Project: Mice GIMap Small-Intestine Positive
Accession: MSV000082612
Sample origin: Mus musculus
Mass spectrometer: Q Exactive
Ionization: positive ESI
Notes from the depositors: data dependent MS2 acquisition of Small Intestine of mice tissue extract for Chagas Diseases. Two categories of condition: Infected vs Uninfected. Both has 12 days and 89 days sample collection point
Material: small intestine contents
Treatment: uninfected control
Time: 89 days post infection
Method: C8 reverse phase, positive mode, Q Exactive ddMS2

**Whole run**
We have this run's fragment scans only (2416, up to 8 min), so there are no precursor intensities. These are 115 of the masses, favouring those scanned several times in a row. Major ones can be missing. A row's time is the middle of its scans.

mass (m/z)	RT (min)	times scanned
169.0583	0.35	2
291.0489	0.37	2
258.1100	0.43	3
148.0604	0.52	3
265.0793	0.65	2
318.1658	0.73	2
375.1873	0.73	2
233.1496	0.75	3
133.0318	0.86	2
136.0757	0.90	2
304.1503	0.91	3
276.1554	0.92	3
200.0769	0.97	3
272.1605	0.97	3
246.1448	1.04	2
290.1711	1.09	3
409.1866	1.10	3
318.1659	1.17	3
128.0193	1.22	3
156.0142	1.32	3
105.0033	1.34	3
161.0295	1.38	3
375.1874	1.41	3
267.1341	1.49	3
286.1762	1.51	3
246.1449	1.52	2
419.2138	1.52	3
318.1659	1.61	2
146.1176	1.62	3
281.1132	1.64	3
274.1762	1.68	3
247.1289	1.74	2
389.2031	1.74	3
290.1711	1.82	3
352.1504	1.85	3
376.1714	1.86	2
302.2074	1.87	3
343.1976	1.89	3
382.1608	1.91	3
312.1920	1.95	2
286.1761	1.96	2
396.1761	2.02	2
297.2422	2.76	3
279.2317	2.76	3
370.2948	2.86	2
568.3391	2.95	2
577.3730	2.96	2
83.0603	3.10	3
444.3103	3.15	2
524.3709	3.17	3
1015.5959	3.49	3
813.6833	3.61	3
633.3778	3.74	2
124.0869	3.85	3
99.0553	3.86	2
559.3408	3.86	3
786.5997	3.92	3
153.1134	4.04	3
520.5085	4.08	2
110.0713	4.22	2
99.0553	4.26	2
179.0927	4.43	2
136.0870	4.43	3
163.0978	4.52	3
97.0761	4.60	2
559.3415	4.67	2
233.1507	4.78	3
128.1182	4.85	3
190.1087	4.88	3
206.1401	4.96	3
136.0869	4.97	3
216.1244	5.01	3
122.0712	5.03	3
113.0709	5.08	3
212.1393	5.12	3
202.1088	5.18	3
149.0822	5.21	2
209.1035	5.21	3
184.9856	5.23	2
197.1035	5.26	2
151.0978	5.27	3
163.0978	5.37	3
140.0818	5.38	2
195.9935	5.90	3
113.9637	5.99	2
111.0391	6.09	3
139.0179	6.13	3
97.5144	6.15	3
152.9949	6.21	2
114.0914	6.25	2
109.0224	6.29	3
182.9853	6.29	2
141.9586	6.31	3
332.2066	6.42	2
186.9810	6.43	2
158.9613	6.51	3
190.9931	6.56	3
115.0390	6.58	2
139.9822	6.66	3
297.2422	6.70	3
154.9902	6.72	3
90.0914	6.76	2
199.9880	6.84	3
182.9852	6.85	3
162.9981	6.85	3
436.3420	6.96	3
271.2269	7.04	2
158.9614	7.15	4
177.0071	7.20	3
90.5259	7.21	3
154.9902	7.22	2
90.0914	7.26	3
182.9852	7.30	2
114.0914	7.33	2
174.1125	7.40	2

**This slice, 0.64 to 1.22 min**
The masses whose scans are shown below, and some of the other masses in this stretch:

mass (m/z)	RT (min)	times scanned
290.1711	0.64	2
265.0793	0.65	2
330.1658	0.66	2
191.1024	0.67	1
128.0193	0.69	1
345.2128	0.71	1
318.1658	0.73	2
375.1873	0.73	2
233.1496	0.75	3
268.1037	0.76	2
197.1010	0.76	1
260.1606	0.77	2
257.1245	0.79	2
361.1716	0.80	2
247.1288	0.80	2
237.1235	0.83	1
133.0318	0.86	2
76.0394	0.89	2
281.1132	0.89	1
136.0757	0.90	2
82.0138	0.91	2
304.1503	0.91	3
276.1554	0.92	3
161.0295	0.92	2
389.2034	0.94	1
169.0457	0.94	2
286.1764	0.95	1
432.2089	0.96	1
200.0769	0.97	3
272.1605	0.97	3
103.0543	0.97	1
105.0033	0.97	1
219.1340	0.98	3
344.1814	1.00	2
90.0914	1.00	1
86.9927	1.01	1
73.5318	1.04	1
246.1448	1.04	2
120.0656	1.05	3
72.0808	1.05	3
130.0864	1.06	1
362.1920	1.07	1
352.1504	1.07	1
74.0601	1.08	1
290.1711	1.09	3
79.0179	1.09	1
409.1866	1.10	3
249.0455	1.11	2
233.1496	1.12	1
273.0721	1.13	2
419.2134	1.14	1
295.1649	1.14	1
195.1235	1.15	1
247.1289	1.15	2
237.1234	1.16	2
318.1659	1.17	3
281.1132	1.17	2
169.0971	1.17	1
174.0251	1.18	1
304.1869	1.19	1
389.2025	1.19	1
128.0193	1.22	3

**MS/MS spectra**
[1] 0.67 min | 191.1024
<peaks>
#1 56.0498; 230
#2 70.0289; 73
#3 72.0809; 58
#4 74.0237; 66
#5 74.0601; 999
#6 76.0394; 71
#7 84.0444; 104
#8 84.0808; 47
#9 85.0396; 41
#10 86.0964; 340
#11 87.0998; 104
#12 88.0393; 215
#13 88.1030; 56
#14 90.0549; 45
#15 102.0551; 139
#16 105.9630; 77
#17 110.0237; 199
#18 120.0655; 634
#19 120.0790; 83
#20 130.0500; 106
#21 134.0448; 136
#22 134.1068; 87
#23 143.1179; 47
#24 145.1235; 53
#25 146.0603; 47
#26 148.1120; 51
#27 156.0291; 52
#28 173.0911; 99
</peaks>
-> C7H15N2O4+; most likely C7H14N2O4 as [M+H]+. No structure assigned. This scan alone may not settle the call.
Assigned peaks:
  56.0498 = C3H6N+ (loss of C4H9NO4)
  70.0289 = C3H4NO+ (loss of C4H11NO3)
  72.0809 = C4H10N+ (loss of C3H5NO4)
  74.0237 = C2H4NO2+ (loss of C5H11NO2)
  74.0601 = C3H8NO+ (loss of C4H7NO3)
  76.0394 = C2H6NO2+ (loss of C5H9NO2)
  84.0444 = C4H6NO+ (loss of C3H9NO3)
  84.0808 = C5H10N+ (loss of C2H5NO4)
  85.0396 = C3H5N2O+ (loss of C4H10O3)
  86.0964 = C5H12N+ (loss of C2H3NO4)
  88.0393 = C3H6NO2+ (loss of C4H9NO2)
  90.0549 = C3H8NO2+ (loss of C4H7NO2)
  102.0551 = C4H8NO2+ (loss of C3H7NO2)
  110.0237 = C5H4NO2+
  120.0655 = C4H10NO3+ (loss of C3H5NO)
  130.0500 = C5H8NO3+ (loss of C2H7NO)
  134.0448 = C4H8NO4+ (loss of C3H7N)
  173.0911 = C7H13N2O3+ (loss of H2O)
Structure candidates for C7H14N2O4 [M+H]+, most likely first:
  alanyl-threonine, CC(N)C(=O)NC(C(=O)O)C(C)O, p=16%
  H-thr-ala-oh, CC(NC(=O)C(N)C(C)O)C(=O)O, p=4%
  other, p=80%

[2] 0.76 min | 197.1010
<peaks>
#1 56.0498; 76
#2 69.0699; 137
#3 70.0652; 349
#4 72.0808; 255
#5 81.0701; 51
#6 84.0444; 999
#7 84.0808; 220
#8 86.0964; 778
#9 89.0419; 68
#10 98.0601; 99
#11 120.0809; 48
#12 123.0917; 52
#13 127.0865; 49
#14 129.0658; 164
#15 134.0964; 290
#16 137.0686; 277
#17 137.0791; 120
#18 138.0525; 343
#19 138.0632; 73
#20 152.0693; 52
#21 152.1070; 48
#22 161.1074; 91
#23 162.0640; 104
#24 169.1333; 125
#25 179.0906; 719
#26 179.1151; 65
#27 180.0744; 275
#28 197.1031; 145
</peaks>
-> C6H14N4NaO2+; most likely C6H14N4O2 as [M+Na]+. No structure assigned.
Assigned peaks:
  56.0498 = C3H6N+ (loss of C3H8N3NaO2)
  70.0652 = C4H8N+ (loss of C2H6N3NaO2)
  72.0808 = C4H10N+ (loss of C2H4N3NaO2)
  84.0444 = C4H6NO+ (loss of C2H8N3NaO)
  84.0808 = C5H10N+ (loss of CH4N3NaO2)
  86.0964 = C5H12N+ (loss of CH2N3NaO2)
  98.0601 = C5H8NO+ (loss of CH6N3NaO)
  127.0865 = C6H11N2O+ (loss of H3N2NaO)
  129.0658 = C5H9N2O2+ (loss of CH5N2Na)
  137.0686 = C5H10N2NaO+ (loss of CH4N2O)
  137.0791 = C4H10N4Na+ (loss of C2H4O2)
  138.0525 = C5H9NNaO2+ (loss of CH5N3)
  138.0632 = C4H9N3NaO+ (loss of C2H5NO)
  179.0906 = C6H12N4NaO+ (loss of H2O)
  180.0744 = C6H11N3NaO2+ (loss of NH3)
  197.1031 = precursor
Structure candidates for C6H14N4O2 [M+Na]+, most likely first:
  Arginine, NC(N)=NCCCC(N)C(=O)O, p=42%
  other, p=58%

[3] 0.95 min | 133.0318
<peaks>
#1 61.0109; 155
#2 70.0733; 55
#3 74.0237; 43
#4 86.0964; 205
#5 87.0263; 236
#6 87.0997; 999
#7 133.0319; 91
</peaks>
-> Mass differences fit CH2O2 to 87.0263.

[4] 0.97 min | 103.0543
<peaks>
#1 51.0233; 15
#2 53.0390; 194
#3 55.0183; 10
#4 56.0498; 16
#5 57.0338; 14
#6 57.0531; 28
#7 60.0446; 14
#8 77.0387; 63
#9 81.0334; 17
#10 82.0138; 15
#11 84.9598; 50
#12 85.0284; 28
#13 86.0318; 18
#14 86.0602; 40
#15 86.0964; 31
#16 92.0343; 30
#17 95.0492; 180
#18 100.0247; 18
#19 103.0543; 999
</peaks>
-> Small ions: 77.0387 C6H5+, 51.0233 C4H3+.

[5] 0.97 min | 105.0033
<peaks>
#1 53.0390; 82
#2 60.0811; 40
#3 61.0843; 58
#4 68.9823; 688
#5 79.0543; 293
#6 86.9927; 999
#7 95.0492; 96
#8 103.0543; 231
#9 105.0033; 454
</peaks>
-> Mass differences fit H2O to 86.9927, 2 H2O to 68.9823.

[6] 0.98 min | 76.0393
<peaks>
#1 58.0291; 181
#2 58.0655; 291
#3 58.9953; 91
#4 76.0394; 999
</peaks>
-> C2H6NO2+; most likely C2H5NO2 as [M+H]+. No structure assigned.

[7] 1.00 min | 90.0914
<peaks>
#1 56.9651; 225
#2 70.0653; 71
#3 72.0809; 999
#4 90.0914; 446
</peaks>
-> Tentatively Dimethylethanolamine, CN(C)CCO or a related isomer (C4H11NO, [M+H]+).
Assigned peaks:
  72.0809 = C4H10N+ (loss of H2O)
  90.0914 = precursor
Structure candidates for C4H11NO [M+H]+, most likely first:
  Dimethylethanolamine, CN(C)CCO, p=49%
  other, p=51%

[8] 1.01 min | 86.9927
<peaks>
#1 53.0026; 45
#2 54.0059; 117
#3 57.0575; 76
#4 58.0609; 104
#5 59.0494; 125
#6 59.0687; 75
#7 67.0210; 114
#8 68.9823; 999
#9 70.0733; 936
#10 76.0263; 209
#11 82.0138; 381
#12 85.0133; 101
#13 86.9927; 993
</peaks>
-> Mass differences fit H2O to 68.9823.

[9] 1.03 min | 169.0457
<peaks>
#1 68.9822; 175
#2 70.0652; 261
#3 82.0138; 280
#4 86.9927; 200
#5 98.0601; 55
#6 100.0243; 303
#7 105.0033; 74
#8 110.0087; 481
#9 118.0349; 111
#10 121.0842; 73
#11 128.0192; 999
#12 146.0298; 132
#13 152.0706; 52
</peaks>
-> No confident match or formula.

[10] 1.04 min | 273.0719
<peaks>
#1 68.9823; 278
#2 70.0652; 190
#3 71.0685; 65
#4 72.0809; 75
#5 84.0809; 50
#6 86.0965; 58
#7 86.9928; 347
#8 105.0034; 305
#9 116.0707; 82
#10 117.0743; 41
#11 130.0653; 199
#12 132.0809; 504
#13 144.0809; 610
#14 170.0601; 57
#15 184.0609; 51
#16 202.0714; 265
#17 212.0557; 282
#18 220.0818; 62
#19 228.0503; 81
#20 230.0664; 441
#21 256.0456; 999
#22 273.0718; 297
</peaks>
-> Formula candidates: C10H13N2O7+ 0.75; C11H17N2O2S2+ 0.23. If right, neutral C10H12N2O7, [M+H]+. Assuming C10H13N2O7+: fragment formulas: 256.0456 C10H10NO7+, 230.0664 C9H12NO6+, 228.0503 C9H10NO6+, 212.0557 C9H10NO5+, 202.0714 C8H12NO5+, 184.0609 C8H10NO4+, 132.0809 C9H10N+, 130.0653 C9H8N+, 116.0707 C5H10NO2+, 84.0809 C5H10N+, 72.0809 C4H10N+, 70.0652 C4H8N+. Mass differences fit NH3 to 256.0456, HNCO to 230.0664.

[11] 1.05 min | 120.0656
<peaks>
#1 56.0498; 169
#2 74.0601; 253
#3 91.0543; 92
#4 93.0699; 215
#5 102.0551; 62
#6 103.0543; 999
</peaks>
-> C4H10NO3+; most likely C4H9NO3 as [M+H]+. No structure assigned.

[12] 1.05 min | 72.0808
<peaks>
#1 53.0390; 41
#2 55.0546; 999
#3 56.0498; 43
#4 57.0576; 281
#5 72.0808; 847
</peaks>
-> Composition C4H10N+; not identified further. May be an in-source fragment.
Assigned peaks:
  55.0546 = C4H7+ (loss of NH3)
  56.0498 = C3H6N+ (loss of CH4)
  72.0808 = precursor

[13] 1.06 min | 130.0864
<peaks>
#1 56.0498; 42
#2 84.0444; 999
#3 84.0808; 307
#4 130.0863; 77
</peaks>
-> [M+H]+ of C6H11NO2; best candidate, uncertain: Pipecolic acid, O=C(O)C1CCCCN1.
Assigned peaks:
  56.0498 = C3H6N+ (loss of C3H6O2)
  84.0444 = C4H6NO+ (loss of C2H6O)
  84.0808 = C5H10N+ (loss of CH2O2)
  130.0863 = precursor
Structure candidates for C6H11NO2 [M+H]+, most likely first:
  Pipecolic acid, O=C(O)C1CCCCN1, p=69%
  other, p=31%

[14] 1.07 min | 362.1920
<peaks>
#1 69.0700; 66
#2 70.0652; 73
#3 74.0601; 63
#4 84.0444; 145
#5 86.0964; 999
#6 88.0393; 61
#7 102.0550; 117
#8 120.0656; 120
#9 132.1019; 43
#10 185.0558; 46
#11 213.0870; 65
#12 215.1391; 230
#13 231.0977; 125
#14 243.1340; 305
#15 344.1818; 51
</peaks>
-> Tentatively Ile-Glu-Thr, CCC(C)C(N)C(=O)NC(CCC(=O)O)C(=O)NC(C(=O)O)C(C)O or a related isomer (C15H27N3O7, [M+H]+). Class: Polypeptides.
Assigned peaks:
  69.0700 = C5H9+
  70.0652 = C4H8N+
  74.0601 = C3H8NO+
  84.0444 = C4H6NO+
  86.0964 = C5H12N+
  88.0393 = C3H6NO2+
  102.0550 = C4H8NO2+
  120.0656 = C4H10NO3+
  132.1019 = C6H14NO2+
  185.0558 = C7H9N2O4+ (loss of C8H19NO3)
  213.0870 = C9H13N2O4+ (loss of C6H15NO3)
  215.1391 = C10H19N2O3+ (loss of C5H9NO4)
  231.0977 = C9H15N2O5+ (loss of C6H13NO2)
  243.1340 = C11H19N2O4+ (loss of C4H9NO3)
  344.1818 = C15H26N3O6+ (loss of H2O)
Structure candidates for C15H27N3O7 [M+H]+, most likely first:
  Ile-Glu-Thr, CCC(C)C(N)C(=O)NC(CCC(=O)O)C(=O)NC(C(=O)O)C(C)O, p=42%
  Leu-Glu-Thr, CC(C)CC(N)C(=O)NC(CCC(=O)O)C(=O)NC(C(=O)O)C(C)O, p=7%
  other, p=51%

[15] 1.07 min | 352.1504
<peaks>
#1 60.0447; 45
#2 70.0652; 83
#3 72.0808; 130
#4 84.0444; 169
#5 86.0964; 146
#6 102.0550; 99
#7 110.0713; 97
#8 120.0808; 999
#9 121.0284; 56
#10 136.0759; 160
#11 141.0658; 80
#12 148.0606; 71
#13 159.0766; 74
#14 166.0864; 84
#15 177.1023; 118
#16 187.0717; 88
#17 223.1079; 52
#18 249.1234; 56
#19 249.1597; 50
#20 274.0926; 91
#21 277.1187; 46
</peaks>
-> C16H22N3O6+; most likely C16H21N3O6 as [M+H]+. No structure assigned.
Assigned peaks:
  60.0447 = C2H6NO+
  70.0652 = C4H8N+
  72.0808 = C4H10N+
  84.0444 = C4H6NO+
  86.0964 = C5H12N+
  102.0550 = C4H8NO2+
  110.0713 = C5H8N3+
  120.0808 = C8H10N+
  121.0284 = C7H5O2+
  136.0759 = C8H10NO+
  141.0658 = C6H9N2O2+
  148.0606 = C5H10NO4+
  159.0766 = C6H11N2O3+ (loss of C10H11NO3)
  166.0864 = C9H12NO2+ (loss of C7H10N2O4)
  177.1023 = C10H13N2O+ (loss of C6H9NO5)
  187.0717 = C7H11N2O4+ (loss of C9H11NO2)
  223.1079 = C11H15N2O3+ (loss of C5H7NO3)
  249.1234 = C13H17N2O3+ (loss of C3H5NO3)
  249.1597 = C14H21N2O2+ (loss of C2HNO4)
  277.1187 = C14H17N2O4+ (loss of C2H5NO2)
Structure candidates for C16H21N3O6 [M+H]+, most likely first:
  Gly-Phe-Glu, NCC(=O)NC(Cc1ccccc1)C(=O)NC(CCC(=O)O)C(=O)O, p=7%
  Phe-Glu-Gly, NC(Cc1ccccc1)C(=O)NC(CCC(=O)O)C(=O)NCC(=O)O, p=4%
  other, p=89%

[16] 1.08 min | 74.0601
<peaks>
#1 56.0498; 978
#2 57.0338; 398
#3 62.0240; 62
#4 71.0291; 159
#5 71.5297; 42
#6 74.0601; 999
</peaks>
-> Composition C3H8NO+; not identified further. May be an in-source fragment.
Assigned peaks:
  56.0498 = C3H6N+ (loss of H2O)
  57.0338 = C3H5O+ (loss of NH3)
  74.0601 = precursor

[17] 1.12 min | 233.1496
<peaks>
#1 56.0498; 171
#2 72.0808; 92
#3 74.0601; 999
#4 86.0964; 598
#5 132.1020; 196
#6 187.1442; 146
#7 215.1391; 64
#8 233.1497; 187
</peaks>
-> C10H21N2O4+; most likely C10H20N2O4 as [M+H]+. No structure assigned.
Assigned peaks:
  56.0498 = C3H6N+ (loss of C7H15NO4)
  72.0808 = C4H10N+ (loss of C6H11NO4)
  74.0601 = C3H8NO+ (loss of C7H13NO3)
  86.0964 = C5H12N+ (loss of C5H9NO4)
  132.1020 = C6H14NO2+ (loss of C4H7NO2)
  187.1442 = C9H19N2O2+ (loss of CH2O2)
  215.1391 = C10H19N2O3+ (loss of H2O)
  233.1497 = precursor

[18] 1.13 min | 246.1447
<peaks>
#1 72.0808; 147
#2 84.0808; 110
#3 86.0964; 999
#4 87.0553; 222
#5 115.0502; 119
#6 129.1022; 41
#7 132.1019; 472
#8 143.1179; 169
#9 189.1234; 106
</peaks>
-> Tentatively Gly-Gly-Leu, CC(C)CC(NC(=O)CNC(=O)CN)C(=O)O or a related isomer (C10H19N3O4, [M+H]+).
Assigned peaks:
  72.0808 = C4H10N+ (loss of C6H10N2O4)
  84.0808 = C5H10N+ (loss of C5H10N2O4)
  86.0964 = C5H12N+ (loss of C5H8N2O4)
  87.0553 = C3H7N2O+ (loss of C7H13NO3)
  115.0502 = C4H7N2O2+ (loss of C6H13NO2)
  129.1022 = C6H13N2O+ (loss of C4H7NO3)
  132.1019 = C6H14NO2+ (loss of C4H6N2O2)
  143.1179 = C7H15N2O+ (loss of C3H5NO3)
  189.1234 = C8H17N2O3+ (loss of C2H3NO)

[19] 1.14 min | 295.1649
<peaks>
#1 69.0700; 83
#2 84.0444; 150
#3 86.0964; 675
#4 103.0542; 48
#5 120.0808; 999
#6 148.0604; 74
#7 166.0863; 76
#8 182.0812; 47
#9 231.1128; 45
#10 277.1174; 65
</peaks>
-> C15H23N2O4+; most likely C15H22N2O4 as [M+H]+. No structure assigned.
Assigned peaks:
  69.0700 = C5H9+
  84.0444 = C4H6NO+
  86.0964 = C5H12N+
  103.0542 = C8H7+ (loss of C7H16N2O4)
  120.0808 = C8H10N+ (loss of C7H13NO4)
  148.0604 = C5H10NO4+ (loss of C10H13N)
  166.0863 = C9H12NO2+ (loss of C6H11NO2)
  182.0812 = C9H12NO3+ (loss of C6H11NO)
  231.1128 = C13H15N2O2+

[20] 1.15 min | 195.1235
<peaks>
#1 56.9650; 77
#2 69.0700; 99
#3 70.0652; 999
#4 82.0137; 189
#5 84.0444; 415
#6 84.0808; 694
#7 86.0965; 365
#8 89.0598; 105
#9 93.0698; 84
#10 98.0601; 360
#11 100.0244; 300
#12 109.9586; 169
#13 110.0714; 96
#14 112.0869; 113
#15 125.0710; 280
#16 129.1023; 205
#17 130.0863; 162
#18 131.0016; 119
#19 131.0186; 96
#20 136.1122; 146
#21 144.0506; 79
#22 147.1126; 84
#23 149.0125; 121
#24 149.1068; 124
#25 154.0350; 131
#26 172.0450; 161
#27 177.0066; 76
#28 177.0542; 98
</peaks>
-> Ion formula probably C9H15N4O+. May be an in-source fragment.
Assigned peaks:
  69.0700 = C5H9+ (loss of C4H6N4O)
  70.0652 = C4H8N+ (loss of C5H7N3O)
  84.0444 = C4H6NO+ (loss of C5H9N3)
  84.0808 = C5H10N+ (loss of C4H5N3O)
  86.0965 = C5H12N+ (loss of C4H3N3O)
  93.0698 = C7H9+ (loss of C2H6N4O)
  98.0601 = C5H8NO+ (loss of C4H7N3)
  110.0714 = C5H8N3+ (loss of C4H7NO)
  112.0869 = C5H10N3+ (loss of C4H5NO)
  125.0710 = C6H9N2O+ (loss of C3H6N2)
  129.1023 = C6H13N2O+ (loss of C3H2N2)

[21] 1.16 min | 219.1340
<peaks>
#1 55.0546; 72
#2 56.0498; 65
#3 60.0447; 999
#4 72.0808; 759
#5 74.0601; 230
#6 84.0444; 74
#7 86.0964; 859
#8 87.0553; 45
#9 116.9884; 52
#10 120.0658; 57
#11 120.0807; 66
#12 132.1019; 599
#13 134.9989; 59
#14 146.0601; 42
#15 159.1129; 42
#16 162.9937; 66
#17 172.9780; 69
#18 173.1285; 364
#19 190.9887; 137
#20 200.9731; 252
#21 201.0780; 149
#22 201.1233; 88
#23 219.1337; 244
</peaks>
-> C9H19N2O4+; most likely C9H18N2O4 as [M+H]+. No structure assigned.
Assigned peaks:
  55.0546 = C4H7+ (loss of C5H12N2O4)
  56.0498 = C3H6N+ (loss of C6H13NO4)
  60.0447 = C2H6NO+ (loss of C7H13NO3)
  72.0808 = C4H10N+ (loss of C5H9NO4)
  74.0601 = C3H8NO+ (loss of C6H11NO3)
  84.0444 = C4H6NO+ (loss of C5H13NO3)
  86.0964 = C5H12N+ (loss of C4H7NO4)
  87.0553 = C3H7N2O+ (loss of C6H12O3)
  120.0658 = C4H10NO3+ (loss of C5H9NO)
  120.0807 = C8H10N+
  132.1019 = C6H14NO2+ (loss of C3H5NO2)
  159.1129 = C7H15N2O2+ (loss of C2H4O2)
  173.1285 = C8H17N2O2+ (loss of CH2O2)
  201.1233 = C9H17N2O3+ (loss of H2O)
  219.1337 = precursor

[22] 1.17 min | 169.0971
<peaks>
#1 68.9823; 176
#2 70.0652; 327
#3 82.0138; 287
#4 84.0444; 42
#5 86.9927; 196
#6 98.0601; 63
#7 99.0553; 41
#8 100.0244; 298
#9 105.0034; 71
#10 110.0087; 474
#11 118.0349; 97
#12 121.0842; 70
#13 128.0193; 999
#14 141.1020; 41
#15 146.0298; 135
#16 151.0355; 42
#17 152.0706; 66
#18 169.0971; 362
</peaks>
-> Composition C8H13N2O2+; not identified further. This scan alone may not settle the call. Much of the strong signal is not assigned to this ion.

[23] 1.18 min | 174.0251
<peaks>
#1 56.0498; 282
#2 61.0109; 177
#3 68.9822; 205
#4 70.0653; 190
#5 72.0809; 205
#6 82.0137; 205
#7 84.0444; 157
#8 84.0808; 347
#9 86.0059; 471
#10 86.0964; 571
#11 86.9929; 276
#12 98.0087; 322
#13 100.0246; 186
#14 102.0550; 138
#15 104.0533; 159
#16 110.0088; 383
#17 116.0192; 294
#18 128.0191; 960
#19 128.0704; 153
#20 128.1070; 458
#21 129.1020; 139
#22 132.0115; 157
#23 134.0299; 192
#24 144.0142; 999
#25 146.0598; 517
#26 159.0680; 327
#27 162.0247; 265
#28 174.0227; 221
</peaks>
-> Mass differences fit CH2O to 144.0142, CH2O2 to 128.0191, CH2O2 + H2O to 110.0088, C2H2O3 to 100.0246.

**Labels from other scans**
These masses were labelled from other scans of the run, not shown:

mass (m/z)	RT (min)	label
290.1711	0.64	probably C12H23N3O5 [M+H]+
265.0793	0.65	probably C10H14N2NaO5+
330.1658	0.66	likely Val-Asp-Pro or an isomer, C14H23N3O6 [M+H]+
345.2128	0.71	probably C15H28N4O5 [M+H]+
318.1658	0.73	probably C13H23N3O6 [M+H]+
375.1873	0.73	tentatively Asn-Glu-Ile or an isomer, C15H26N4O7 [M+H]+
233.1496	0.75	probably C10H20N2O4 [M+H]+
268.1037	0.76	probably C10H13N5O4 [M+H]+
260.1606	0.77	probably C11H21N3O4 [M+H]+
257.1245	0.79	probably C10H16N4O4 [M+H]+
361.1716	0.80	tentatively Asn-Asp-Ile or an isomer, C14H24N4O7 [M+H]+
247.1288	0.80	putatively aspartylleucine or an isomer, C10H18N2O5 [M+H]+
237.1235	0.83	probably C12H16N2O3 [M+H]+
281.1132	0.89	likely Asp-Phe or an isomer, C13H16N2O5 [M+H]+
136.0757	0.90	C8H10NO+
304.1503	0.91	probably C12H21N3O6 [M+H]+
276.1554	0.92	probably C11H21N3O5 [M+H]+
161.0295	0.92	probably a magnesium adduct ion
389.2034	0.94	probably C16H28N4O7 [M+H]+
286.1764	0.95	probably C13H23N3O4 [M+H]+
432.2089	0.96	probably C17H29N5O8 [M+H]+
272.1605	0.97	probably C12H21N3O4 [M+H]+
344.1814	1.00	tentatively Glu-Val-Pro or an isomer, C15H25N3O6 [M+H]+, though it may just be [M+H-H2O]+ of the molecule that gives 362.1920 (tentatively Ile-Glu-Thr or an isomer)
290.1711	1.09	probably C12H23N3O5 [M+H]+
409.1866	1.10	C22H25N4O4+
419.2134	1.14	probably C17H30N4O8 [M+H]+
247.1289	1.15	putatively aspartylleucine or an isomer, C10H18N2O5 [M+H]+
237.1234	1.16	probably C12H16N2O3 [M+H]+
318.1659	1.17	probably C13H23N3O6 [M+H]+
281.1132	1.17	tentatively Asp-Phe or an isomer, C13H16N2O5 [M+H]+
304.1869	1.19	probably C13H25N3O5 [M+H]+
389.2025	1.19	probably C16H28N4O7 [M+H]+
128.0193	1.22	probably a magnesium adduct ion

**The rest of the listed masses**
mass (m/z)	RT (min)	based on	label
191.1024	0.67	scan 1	probably C7H14N2O4 [M+H]+
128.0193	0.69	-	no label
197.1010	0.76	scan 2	probably C6H14N4O2 [M+Na]+
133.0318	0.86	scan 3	no label
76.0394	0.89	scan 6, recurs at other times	probably C2H5NO2 [M+H]+ (perhaps background, or a peak's tail)
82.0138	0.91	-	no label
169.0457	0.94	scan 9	no label
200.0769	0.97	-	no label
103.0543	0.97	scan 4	no label
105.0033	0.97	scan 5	no label
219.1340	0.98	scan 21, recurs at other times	probably C9H18N2O4 [M+H]+ (perhaps background, or a peak's tail)
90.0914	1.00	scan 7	tentatively Dimethylethanolamine or an isomer, C4H11NO [M+H]+
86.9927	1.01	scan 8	no label
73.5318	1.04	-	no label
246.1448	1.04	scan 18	tentatively Gly-Gly-Leu or an isomer, C10H19N3O4 [M+H]+
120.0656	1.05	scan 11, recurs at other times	probably C4H9NO3 [M+H]+ (perhaps background, or a peak's tail)
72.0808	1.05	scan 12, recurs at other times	C4H10N+ (perhaps background, or a peak's tail)
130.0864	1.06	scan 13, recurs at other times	tentatively Pipecolic acid, C6H11NO2 [M+H]+ (perhaps background, or a peak's tail)
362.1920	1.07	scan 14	tentatively Ile-Glu-Thr or an isomer, C15H27N3O7 [M+H]+
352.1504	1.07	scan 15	probably C16H21N3O6 [M+H]+
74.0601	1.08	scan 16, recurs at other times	C3H8NO+ (perhaps background, or a peak's tail)
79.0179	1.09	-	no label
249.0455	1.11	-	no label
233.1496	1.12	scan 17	probably C10H20N2O4 [M+H]+
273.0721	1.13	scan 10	no label
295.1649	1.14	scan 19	probably C15H22N2O4 [M+H]+
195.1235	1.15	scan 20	tentatively C9H15N4O+
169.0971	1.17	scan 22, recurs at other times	probably C8H13N2O2+ (the spectrum may be mixed) (perhaps background, or a peak's tail)
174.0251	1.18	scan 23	no label